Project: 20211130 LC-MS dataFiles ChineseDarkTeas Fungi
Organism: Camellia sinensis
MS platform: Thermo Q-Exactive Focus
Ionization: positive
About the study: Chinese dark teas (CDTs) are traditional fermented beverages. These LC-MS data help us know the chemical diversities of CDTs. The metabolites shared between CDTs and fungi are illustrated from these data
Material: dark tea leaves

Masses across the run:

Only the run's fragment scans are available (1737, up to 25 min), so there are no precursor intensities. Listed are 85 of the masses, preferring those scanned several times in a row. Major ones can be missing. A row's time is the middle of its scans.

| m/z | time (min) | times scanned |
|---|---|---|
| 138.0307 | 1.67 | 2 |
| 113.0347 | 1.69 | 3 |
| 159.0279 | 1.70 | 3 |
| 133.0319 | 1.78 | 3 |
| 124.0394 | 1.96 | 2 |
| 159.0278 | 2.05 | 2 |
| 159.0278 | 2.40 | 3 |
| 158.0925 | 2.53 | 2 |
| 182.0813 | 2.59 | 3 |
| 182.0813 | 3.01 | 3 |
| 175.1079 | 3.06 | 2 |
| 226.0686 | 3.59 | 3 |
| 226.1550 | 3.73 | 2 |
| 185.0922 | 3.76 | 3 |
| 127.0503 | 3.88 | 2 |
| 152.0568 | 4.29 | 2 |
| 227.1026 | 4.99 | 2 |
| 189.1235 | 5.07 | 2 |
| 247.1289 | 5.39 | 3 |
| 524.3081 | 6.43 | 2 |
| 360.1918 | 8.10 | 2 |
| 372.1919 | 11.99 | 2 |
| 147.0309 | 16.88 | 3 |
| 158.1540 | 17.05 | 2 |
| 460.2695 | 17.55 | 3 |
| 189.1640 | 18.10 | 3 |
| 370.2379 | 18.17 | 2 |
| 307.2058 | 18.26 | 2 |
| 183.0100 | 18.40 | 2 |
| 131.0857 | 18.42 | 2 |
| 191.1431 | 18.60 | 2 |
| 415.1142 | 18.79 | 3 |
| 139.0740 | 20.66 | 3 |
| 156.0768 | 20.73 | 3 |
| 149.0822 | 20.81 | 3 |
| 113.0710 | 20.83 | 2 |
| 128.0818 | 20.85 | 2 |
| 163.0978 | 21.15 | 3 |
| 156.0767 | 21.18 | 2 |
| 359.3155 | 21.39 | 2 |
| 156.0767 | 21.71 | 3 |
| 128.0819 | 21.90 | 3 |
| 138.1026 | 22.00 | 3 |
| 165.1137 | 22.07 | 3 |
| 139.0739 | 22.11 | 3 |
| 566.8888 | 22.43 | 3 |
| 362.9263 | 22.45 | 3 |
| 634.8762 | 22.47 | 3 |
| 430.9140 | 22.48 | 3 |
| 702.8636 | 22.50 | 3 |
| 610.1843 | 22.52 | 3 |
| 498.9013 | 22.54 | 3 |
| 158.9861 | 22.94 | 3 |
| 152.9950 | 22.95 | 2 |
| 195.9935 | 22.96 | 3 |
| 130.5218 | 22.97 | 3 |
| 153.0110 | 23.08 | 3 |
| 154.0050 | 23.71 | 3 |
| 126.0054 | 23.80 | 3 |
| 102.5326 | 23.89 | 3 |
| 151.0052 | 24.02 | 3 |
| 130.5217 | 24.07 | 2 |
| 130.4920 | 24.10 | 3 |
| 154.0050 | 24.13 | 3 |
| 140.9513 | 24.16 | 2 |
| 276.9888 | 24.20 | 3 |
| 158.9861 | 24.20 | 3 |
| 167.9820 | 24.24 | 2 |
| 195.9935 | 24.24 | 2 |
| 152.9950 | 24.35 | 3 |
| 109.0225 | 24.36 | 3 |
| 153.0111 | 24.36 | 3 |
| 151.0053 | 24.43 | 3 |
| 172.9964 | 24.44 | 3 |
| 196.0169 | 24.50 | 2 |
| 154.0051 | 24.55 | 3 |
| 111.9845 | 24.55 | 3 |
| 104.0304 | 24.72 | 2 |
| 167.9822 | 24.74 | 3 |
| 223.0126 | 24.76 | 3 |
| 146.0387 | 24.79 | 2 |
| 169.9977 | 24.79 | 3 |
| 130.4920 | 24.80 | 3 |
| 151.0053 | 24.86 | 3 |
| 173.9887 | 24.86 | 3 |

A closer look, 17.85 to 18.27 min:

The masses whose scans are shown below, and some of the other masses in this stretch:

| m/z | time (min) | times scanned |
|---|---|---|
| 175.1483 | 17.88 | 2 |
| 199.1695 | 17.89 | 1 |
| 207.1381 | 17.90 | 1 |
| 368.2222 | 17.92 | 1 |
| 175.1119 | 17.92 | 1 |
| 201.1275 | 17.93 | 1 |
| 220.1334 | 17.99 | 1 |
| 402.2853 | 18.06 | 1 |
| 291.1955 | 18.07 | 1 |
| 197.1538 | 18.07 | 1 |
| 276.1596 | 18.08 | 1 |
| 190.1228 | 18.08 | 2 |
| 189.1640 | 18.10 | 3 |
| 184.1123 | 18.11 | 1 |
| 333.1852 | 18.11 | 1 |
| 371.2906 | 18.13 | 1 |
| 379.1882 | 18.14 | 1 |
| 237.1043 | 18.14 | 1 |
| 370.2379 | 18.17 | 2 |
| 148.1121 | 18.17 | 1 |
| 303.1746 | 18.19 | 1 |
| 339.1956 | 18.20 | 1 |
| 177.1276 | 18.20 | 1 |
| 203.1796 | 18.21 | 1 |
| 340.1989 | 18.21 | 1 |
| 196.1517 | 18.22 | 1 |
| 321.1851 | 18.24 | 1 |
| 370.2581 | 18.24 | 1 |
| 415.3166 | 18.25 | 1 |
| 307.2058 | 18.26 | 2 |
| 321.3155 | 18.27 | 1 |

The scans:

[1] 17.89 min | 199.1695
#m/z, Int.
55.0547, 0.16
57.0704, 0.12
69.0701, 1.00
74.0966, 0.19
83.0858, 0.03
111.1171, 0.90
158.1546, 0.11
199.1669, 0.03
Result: Ion formula C12H23O2+; adduct and structure open. (p = 1.00).
Assigned peaks: 111.1171 C8H15+ loss of C4H8O2 | 69.0701 C5H9+ | 57.0704 C4H9+ | 55.0547 C4H7+

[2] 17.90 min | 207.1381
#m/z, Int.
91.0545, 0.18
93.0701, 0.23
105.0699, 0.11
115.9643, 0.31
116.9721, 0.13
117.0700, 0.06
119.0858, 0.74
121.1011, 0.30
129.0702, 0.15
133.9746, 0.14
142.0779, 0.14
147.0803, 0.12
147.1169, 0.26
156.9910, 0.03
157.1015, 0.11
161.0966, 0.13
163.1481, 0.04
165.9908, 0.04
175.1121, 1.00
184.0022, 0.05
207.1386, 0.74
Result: Ion formula C13H19O2+; adduct and structure open. (p = 1.00).
Assigned peaks: 207.1386 precursor | 175.1121 C12H15O+ loss of CH4O | 161.0966 C11H13O+ loss of C2H6O | 157.1015 C12H13+ | 147.1169 C11H15+ loss of C2H4O2 | 147.0803 C10H11O+ loss of C3H8O | 142.0779 C11H10+• | 129.0702 C10H9+ | 121.1011 C9H13+ loss of C4H6O2 | 119.0858 C9H11+ loss of C4H8O2 | 117.0700 C9H9+ loss of C4H10O2 | 105.0699 C8H9+ | 93.0701 C7H9+ | 91.0545 C7H7+

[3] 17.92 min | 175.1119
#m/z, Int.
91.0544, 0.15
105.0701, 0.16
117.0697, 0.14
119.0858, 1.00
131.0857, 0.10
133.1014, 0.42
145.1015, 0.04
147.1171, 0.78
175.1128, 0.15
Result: Ion formula C12H15O+; adduct and structure open. (p = 1.00).
Assigned peaks: 175.1128 precursor | 147.1171 C11H15+ loss of CO | 133.1014 C10H13+ loss of C2H2O | 131.0857 C10H11+ loss of C2H4O | 119.0858 C9H11+ loss of C3H4O | 117.0697 C9H9+ loss of C3H6O | 105.0701 C8H9+ loss of C4H6O | 91.0544 C7H7+ loss of C5H8O

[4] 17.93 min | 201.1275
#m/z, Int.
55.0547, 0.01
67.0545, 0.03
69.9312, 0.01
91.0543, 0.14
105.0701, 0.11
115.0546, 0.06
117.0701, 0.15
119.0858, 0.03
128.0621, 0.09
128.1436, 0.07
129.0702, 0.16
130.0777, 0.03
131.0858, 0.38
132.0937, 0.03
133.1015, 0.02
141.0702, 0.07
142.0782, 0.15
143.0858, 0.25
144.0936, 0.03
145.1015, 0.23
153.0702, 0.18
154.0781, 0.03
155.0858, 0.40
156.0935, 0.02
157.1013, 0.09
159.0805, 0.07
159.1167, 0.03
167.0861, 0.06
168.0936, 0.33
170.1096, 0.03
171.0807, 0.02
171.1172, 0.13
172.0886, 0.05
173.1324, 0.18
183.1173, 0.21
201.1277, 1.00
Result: Ion formula C14H17O+; adduct and structure open. (p = 0.98).
Assigned peaks: 201.1277 precursor | 183.1173 C14H15+ loss of H2O | 173.1324 C13H17+ loss of CO | 172.0886 C12H12O+• | 171.1172 C13H15+ loss of CH2O | 171.0807 C12H11O+ loss of C2H6 | 168.0936 C13H12+• | 167.0861 C13H11+ | 159.1167 C12H15+ loss of C2H2O | 159.0805 C11H11O+ loss of C3H6 | 157.1013 C12H13+ loss of C2H4O | 155.0858 C12H11+ loss of C2H6O | 153.0702 C12H9+ | 145.1015 C11H13+ loss of C3H4O | 143.0858 C11H11+ loss of C3H6O | 142.0782 C11H10+• | 141.0702 C11H9+ loss of C3H8O | 133.1015 C10H13+ loss of C4H4O | 131.0858 C10H11+ loss of C4H6O | 129.0702 C10H9+ loss of C4H8O | 128.0621 C10H8+• | 119.0858 C9H11+ loss of C5H6O | 117.0701 C9H9+ loss of C5H8O | 115.0546 C9H7+ loss of C5H10O | 105.0701 C8H9+ loss of C6H8O | 91.0543 C7H7+ | 67.0545 C5H7+

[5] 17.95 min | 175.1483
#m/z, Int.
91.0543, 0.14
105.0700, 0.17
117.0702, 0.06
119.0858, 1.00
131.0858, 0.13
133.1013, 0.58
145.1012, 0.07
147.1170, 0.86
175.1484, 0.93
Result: Ion formula C13H19+; adduct and structure open. (p = 1.00).
Assigned peaks: 175.1484 precursor | 147.1170 C11H15+ loss of C2H4 | 145.1012 C11H13+ loss of C2H6 | 133.1013 C10H13+ loss of C3H6 | 131.0858 C10H11+ loss of C3H8 | 119.0858 C9H11+ loss of C4H8 | 117.0702 C9H9+ loss of C4H10 | 105.0700 C8H9+ loss of C5H10 | 91.0543 C7H7+ loss of C6H12

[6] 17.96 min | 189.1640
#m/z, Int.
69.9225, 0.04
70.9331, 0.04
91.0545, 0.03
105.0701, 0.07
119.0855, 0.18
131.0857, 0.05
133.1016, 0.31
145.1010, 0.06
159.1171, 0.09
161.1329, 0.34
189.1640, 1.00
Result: Ion formula C14H21+; adduct and structure open. (p = 1.00).
Assigned peaks: 189.1640 precursor | 161.1329 C12H17+ loss of C2H4 | 159.1171 C12H15+ loss of C2H6 | 145.1010 C11H13+ loss of C3H8 | 133.1016 C10H13+ loss of C4H8 | 131.0857 C10H11+ loss of C4H10 | 119.0855 C9H11+ loss of C5H10 | 105.0701 C8H9+ loss of C6H12 | 91.0545 C7H7+ loss of C7H14

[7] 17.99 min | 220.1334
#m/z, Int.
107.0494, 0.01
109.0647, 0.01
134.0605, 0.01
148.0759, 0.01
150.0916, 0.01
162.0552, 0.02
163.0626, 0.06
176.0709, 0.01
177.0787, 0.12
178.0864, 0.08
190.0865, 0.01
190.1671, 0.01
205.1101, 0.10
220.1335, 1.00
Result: Ion C13H18NO2+, likely [M+H]+ of C13H17NO2; structure open. (p = 0.94).
Assigned peaks: 220.1335 precursor | 205.1101 C12H15NO2+• | 190.0865 C11H12NO2+ loss of C2H6 | 178.0864 C10H12NO2+ loss of C3H6 | 177.0787 C10H11NO2+• | 176.0709 C10H10NO2+ loss of C3H8 | 163.0626 C9H9NO2+• | 162.0552 C9H8NO2+ loss of C4H10 | 150.0916 C9H12NO+ loss of C4H6O | 148.0759 C9H10NO+ loss of C4H8O | 134.0605 C8H8NO+ loss of C5H10O | 109.0647 C7H9O+ | 107.0494 C7H7O+

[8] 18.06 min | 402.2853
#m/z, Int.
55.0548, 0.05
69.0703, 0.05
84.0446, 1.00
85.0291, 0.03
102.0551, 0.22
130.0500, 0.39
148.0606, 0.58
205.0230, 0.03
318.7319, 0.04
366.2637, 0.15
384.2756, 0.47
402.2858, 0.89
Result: Ion C21H40NO6+, likely [M+H]+ of C21H39NO6; structure open. (p = 0.96).
Assigned peaks: 402.2858 precursor | 384.2756 C21H38NO5+ loss of H2O | 366.2637 C21H36NO4+ loss of 2 H2O | 148.0606 C5H10NO4+ | 130.0500 C5H8NO3+ | 102.0551 C4H8NO2+ | 84.0446 C4H6NO+ | 69.0703 C5H9+ | 55.0548 C4H7+
Ranked candidates for C21H39NO6 [M+H]+: 3-hydroxyhexadecanoyl glutamic acid, CCCCCCCCCCCCCC(O)CC(=O)NC(CCC(=O)O)C(=O)O (in silico) (0.11) | 2-(16-hydroxyhexadecanoylamino)pentanedioic acid, O=C(O)CCC(NC(=O)CCCCCCCCCCCCCCCO)C(=O)O (0.09) | none of these (0.80)

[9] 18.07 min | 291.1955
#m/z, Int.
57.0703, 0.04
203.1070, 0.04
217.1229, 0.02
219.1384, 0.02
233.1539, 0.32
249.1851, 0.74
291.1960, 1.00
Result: Ion formula C18H27O3+; adduct and structure open. (p = 1.00).
Assigned peaks: 291.1960 precursor | 249.1851 C16H25O2+ loss of C2H2O | 233.1539 C15H21O2+ loss of C3H6O | 203.1070 C13H15O2+ loss of C5H12O | 57.0703 C4H9+

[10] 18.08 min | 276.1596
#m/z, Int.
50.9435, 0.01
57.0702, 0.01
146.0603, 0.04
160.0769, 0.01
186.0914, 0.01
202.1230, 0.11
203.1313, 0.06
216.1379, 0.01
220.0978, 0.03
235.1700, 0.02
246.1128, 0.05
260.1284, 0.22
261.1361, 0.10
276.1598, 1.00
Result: Ion C16H22NO3+, likely [M+H]+ of C16H21NO3; structure open. (p = 0.85).
Assigned peaks: 276.1598 precursor | 261.1361 C15H19NO3+• | 260.1284 C15H18NO3+ loss of CH4 | 246.1128 C14H16NO3+ loss of C2H6 | 220.0978 C12H14NO3+ loss of C4H8 | 216.1379 C14H18NO+ loss of C2H4O2 | 203.1313 C13H17NO+• | 202.1230 C13H16NO+ loss of C3H6O2 | 186.0914 C12H12NO+ loss of C4H10O2 | 160.0769 C10H10NO+ | 146.0603 C9H8NO+ | 57.0702 C4H9+

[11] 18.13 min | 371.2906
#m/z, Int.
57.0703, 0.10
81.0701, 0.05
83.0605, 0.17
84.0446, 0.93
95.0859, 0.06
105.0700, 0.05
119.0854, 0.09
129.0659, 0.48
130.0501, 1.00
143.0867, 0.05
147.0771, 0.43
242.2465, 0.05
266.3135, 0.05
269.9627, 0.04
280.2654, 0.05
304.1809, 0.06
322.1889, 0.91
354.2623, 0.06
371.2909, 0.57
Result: Ion C20H39N2O4+, likely [M+H]+ of C20H38N2O4; structure open. (p = 0.94). Class: Carboxylic acids and derivatives.
Assigned peaks: 371.2909 precursor | 147.0771 C5H11N2O3+ | 143.0867 C11H11+ | 130.0501 C5H8NO3+ | 129.0659 C5H9N2O2+ | 119.0854 C9H11+ | 105.0700 C8H9+ | 95.0859 C7H11+ | 84.0446 C4H6NO+ | 83.0605 C4H7N2+ | 81.0701 C6H9+ | 57.0703 C4H9+
Ranked candidates for C20H38N2O4 [M+H]+: 5-amino-5-oxo-2-(pentadecanoylamino)pentanoic acid, CCCCCCCCCCCCCCC(=O)NC(CCC(N)=O)C(=O)O (in silico) (0.09) | none of these (0.91)

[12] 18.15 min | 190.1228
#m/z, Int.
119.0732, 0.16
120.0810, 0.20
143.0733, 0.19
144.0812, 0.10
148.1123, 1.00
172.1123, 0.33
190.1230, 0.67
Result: Ion C12H16NO+, likely [M+H]+ of C12H15NO; structure open. (p = 0.91).
Assigned peaks: 190.1230 precursor | 172.1123 C12H14N+ loss of H2O | 148.1123 C10H14N+ loss of C2H2O | 144.0812 C10H10N+ loss of C2H6O | 143.0733 C10H9N+• | 120.0810 C8H10N+ loss of C4H6O | 119.0732 C8H9N+•

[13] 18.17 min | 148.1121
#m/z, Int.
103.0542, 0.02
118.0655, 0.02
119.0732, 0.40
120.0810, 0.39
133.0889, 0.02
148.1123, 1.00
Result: Ion formula C10H14N+; adduct and structure open. (p = 1.00).
Assigned peaks: 148.1123 precursor | 120.0810 C8H10N+ loss of C2H4 | 119.0732 C8H9N+• | 118.0655 C8H8N+ loss of C2H6 | 103.0542 C8H7+ loss of C2H7N

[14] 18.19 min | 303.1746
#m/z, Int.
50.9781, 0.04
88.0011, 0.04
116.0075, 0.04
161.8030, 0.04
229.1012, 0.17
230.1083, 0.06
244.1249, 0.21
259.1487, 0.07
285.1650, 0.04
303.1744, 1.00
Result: Ion formula C22H23O+; adduct and structure open. (p = 0.99).
Assigned peaks: 303.1744 precursor | 285.1650 C22H21+ loss of H2O | 259.1487 C20H19+ loss of C2H4O | 244.1249 C19H16+• | 229.1012 C18H13+ loss of C4H10O

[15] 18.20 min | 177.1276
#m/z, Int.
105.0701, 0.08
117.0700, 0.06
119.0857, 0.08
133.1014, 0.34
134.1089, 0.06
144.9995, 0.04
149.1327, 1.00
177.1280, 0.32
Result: Ion formula C12H17O+; adduct and structure open. (p = 1.00). Class: Benzene and substituted derivatives.
Assigned peaks: 177.1280 precursor | 149.1327 C11H17+ loss of CO | 133.1014 C10H13+ loss of C2H4O | 119.0857 C9H11+ loss of C3H6O | 117.0700 C9H9+ loss of C3H8O | 105.0701 C8H9+ loss of C4H8O

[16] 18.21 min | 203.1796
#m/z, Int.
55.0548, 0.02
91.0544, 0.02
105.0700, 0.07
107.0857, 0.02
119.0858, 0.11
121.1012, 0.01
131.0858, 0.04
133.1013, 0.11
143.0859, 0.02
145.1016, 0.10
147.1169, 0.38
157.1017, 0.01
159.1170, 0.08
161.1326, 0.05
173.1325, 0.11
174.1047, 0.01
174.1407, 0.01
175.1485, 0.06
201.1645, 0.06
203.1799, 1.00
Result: [M+H-H2O]+ of C15H24O; best candidate, uncertain: 2,6-di-tert-butyl-4-methylphenol, Cc1cc(C(C)(C)C)c(O)c(C(C)(C)C)c1. (p = 0.57).
Assigned peaks: 203.1799 precursor | 175.1485 C13H19+ loss of C2H4 | 173.1325 C13H17+ loss of C2H6 | 161.1326 C12H17+ loss of C3H6 | 159.1170 C12H15+ loss of C3H8 | 147.1169 C11H15+ loss of C4H8 | 145.1016 C11H13+ loss of C4H10 | 133.1013 C10H13+ loss of C5H10 | 131.0858 C10H11+ loss of C5H12 | 119.0858 C9H11+ loss of C6H12 | 107.0857 C8H11+ loss of C7H12 | 105.0700 C8H9+ loss of C7H14 | 91.0544 C7H7+ | 55.0548 C4H7+
Ranked candidates for C15H24O [M+H-H2O]+: 2,6-di-tert-butyl-4-methylphenol, Cc1cc(C(C)(C)C)c(O)c(C(C)(C)C)c1 (0.57) | none of these (0.43)

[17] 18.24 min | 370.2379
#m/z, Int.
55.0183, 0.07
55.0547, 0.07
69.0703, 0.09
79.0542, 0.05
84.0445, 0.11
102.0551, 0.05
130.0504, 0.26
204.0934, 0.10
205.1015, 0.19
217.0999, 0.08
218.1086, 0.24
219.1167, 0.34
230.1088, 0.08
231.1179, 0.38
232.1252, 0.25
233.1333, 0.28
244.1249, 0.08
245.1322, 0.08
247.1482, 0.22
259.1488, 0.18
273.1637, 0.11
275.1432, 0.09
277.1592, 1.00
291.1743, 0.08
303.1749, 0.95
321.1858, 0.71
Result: Ion formula C23H32NO3+; adduct and structure open. (p = 0.93).
Assigned peaks: 321.1858 C22H25O2+ | 303.1749 C22H23O+ | 291.1743 C21H23O+ | 277.1592 C20H21O+ | 275.1432 C20H19O+ | 273.1637 C21H21+ | 259.1488 C20H19+ | 79.0542 C6H7+ | 69.0703 C5H9+ | 55.0547 C4H7+ | 55.0183 C3H3O+

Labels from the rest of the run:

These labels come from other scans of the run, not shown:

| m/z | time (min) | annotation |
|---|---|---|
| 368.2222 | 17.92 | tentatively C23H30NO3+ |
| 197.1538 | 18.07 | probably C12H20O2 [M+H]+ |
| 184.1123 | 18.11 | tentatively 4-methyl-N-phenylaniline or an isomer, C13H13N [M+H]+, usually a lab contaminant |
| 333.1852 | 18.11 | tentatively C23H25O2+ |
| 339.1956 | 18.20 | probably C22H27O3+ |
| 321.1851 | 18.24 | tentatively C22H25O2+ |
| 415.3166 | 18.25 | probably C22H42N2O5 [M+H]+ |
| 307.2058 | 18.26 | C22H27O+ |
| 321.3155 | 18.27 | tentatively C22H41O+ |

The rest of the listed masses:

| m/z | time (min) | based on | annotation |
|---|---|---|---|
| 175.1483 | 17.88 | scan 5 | C13H19+ |
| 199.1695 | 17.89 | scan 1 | C12H23O2+ |
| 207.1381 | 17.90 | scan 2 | C13H19O2+ |
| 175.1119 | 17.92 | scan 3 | C12H15O+ |
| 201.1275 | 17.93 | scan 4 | C14H17O+ |
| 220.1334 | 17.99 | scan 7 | probably C13H17NO2 [M+H]+ |
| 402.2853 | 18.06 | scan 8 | probably C21H39NO6 [M+H]+ |
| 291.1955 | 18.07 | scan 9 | C18H27O3+ |
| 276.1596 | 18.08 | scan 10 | probably C16H21NO3 [M+H]+ |
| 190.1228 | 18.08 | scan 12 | probably C12H15NO [M+H]+ |
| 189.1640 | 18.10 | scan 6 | C14H21+ |
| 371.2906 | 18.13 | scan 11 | probably C20H38N2O4 [M+H]+ |
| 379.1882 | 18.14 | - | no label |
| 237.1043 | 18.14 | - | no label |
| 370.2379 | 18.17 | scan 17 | C23H32NO3+ |
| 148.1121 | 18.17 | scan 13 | C10H14N+ |
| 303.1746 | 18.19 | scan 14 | C22H23O+ |
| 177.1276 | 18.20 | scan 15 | C12H17O+ |
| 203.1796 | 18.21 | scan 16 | tentatively 2,6-di-tert-butyl-4-methylphenol, C15H24O [M+H-H2O]+, usually a lab contaminant |
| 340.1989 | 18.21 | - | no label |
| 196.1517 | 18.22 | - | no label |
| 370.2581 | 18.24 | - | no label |